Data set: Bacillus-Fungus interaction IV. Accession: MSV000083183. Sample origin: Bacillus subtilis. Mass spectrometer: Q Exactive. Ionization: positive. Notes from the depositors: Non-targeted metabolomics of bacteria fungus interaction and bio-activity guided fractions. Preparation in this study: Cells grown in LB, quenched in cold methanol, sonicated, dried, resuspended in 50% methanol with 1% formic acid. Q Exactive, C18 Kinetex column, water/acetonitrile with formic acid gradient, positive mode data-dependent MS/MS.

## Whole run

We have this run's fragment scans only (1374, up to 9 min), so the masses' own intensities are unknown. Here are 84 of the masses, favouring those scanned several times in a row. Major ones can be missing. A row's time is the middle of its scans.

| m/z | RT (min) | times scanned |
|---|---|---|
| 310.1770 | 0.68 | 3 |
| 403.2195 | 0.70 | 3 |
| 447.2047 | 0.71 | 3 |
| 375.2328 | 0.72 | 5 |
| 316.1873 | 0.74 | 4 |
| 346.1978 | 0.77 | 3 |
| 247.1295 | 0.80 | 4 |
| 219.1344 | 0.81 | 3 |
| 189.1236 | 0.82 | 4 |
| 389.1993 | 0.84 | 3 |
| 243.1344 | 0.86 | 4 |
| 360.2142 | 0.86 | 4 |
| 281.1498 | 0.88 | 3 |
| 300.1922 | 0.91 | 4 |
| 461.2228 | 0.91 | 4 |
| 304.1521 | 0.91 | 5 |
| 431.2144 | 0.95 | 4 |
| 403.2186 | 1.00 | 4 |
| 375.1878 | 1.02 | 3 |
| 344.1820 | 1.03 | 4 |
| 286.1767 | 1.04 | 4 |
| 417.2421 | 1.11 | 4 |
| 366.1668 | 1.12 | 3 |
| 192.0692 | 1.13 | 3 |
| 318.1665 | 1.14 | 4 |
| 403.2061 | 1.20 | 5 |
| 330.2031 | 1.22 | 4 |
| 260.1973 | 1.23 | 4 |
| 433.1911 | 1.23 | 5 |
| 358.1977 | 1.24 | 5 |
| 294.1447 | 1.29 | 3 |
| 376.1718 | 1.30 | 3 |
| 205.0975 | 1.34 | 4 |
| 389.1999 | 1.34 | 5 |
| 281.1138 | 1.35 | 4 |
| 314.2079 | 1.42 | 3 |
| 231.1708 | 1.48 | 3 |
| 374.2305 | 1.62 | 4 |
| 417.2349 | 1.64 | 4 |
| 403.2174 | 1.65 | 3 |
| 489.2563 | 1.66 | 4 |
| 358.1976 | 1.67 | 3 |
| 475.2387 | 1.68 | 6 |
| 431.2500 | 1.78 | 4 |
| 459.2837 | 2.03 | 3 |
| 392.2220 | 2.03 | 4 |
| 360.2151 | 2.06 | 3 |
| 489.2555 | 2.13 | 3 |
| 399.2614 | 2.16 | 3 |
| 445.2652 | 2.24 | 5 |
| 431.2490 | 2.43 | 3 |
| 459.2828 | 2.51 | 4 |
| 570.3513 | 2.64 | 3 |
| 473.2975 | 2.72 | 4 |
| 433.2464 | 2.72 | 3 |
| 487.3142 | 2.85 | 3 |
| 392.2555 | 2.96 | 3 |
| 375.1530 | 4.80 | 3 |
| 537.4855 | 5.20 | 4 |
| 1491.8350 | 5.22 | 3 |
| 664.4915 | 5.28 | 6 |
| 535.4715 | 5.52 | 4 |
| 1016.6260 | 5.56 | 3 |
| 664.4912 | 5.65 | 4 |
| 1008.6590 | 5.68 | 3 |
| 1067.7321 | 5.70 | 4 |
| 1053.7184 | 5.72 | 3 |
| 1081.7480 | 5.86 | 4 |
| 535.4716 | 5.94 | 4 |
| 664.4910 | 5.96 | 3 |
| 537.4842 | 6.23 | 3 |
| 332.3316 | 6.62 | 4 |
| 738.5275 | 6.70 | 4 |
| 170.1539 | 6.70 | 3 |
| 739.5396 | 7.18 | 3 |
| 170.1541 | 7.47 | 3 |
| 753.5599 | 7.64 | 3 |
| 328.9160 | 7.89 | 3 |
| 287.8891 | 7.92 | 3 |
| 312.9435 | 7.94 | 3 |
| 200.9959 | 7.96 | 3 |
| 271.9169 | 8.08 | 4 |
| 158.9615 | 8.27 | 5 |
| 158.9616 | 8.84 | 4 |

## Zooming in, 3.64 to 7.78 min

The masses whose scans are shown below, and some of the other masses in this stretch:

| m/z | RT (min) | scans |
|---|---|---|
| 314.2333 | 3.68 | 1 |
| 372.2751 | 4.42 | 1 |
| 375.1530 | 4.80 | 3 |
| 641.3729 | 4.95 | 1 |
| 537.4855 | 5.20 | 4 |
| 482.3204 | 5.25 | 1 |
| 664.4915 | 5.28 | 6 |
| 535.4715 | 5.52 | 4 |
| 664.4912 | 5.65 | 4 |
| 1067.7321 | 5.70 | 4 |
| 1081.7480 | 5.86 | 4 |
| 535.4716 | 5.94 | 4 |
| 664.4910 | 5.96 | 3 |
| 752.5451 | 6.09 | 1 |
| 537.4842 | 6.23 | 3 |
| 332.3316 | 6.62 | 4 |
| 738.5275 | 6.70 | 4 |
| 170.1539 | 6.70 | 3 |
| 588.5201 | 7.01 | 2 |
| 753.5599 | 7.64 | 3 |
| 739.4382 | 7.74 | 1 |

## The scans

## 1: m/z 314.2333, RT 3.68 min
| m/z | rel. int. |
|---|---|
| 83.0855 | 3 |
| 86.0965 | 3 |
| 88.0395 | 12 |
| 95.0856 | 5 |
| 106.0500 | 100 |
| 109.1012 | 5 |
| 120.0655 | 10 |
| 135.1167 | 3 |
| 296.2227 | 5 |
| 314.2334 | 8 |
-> Assigned ions: 296.2227 C17H30NO3+, 109.1012 C8H13+, 106.0500 C3H8NO3+, 95.0856 C7H11+, 88.0395 C3H6NO2+, 83.0855 C6H11+. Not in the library, but it fragments like Ser-C13:0 (CCCCCCCCCCCCC(=O)NC(CO)C(=O)O) offset by +12.0000 = +C. That gives C17H31NO4 ([M+H]+). Treat the relationship as a lead only.

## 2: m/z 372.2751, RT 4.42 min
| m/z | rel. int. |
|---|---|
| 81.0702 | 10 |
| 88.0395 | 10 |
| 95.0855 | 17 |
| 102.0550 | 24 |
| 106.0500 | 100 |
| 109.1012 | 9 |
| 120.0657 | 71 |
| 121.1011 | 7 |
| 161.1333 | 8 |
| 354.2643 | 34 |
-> C20H38NO5+; most likely C20H37NO5 as [M+H]+. No structure assigned. (p = 0.91) Likely class: Carboxylic acids and derivatives. A better scan would help confirm this.

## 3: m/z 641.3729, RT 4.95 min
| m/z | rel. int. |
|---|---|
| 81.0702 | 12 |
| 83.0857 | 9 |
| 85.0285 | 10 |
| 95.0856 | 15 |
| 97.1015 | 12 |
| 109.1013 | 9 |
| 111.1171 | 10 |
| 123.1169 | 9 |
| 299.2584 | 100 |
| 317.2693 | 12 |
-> Fragment formulas: 299.2584 C18H35O3+, 97.1015 C7H13+, 95.0856 C7H11+. Ion formula probably C30H57O14+.

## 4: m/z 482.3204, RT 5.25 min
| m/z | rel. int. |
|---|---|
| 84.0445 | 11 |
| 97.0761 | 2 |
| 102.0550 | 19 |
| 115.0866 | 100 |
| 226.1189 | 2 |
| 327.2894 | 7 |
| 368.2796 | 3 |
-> By mass alone: 115.0866 C5H11N2O+, 102.0550 C4H8NO2+, 84.0445 C4H6NO+.

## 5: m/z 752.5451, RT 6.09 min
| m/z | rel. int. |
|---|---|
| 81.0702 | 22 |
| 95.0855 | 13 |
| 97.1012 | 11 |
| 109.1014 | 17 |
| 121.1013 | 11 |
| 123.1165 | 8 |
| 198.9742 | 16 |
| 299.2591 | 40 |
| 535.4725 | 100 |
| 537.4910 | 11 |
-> Assigned ions: 535.4725 C34H63O4+, 299.2591 C18H35O3+, 109.1014 C8H13+, 81.0702 C6H9+. Ion formula probably C39H79NO10P+.

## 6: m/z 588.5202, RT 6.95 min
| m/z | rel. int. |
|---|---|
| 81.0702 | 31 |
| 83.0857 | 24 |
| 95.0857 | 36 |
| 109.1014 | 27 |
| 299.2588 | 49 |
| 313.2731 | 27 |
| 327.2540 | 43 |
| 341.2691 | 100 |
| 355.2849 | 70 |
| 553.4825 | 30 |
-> Assigned ions: 299.2588 C18H35O3+, 95.0857 C7H11+, 81.0702 C6H9+. C34H70NO6+; most likely C34H66O6 as [M+NH4]+. No structure assigned. (p = 0.98) Likely class: Glycerolipids.

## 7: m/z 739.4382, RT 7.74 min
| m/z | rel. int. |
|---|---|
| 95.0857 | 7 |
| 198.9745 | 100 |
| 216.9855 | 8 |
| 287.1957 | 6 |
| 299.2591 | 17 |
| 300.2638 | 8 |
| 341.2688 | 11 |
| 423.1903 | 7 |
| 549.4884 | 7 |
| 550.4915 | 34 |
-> By mass alone: 95.0857 C7H11+.

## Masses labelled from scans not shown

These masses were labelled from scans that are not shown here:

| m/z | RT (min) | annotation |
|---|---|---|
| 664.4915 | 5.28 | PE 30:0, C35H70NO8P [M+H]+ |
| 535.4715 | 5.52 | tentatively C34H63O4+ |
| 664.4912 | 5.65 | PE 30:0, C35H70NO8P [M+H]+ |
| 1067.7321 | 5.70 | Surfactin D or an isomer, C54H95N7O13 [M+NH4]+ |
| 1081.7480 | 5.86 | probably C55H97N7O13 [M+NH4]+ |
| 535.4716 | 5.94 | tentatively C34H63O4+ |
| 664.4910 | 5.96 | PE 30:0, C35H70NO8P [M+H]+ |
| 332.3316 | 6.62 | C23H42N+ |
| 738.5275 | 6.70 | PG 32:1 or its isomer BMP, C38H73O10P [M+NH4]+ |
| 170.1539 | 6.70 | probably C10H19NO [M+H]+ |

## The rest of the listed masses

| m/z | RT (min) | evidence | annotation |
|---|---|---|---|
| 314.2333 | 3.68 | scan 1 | probably C17H31NO4 [M+H]+ |
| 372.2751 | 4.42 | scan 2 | probably C20H37NO5 [M+H]+ |
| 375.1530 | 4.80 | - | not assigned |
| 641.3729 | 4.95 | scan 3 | tentatively C30H57O14+ |
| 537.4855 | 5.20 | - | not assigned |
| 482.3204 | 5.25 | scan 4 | not assigned |
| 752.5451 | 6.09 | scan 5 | tentatively C39H79NO10P+ |
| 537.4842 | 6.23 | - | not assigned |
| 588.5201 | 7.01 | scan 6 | probably C34H66O6 [M+NH4]+ |
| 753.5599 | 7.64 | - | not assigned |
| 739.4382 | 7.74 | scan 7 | not assigned |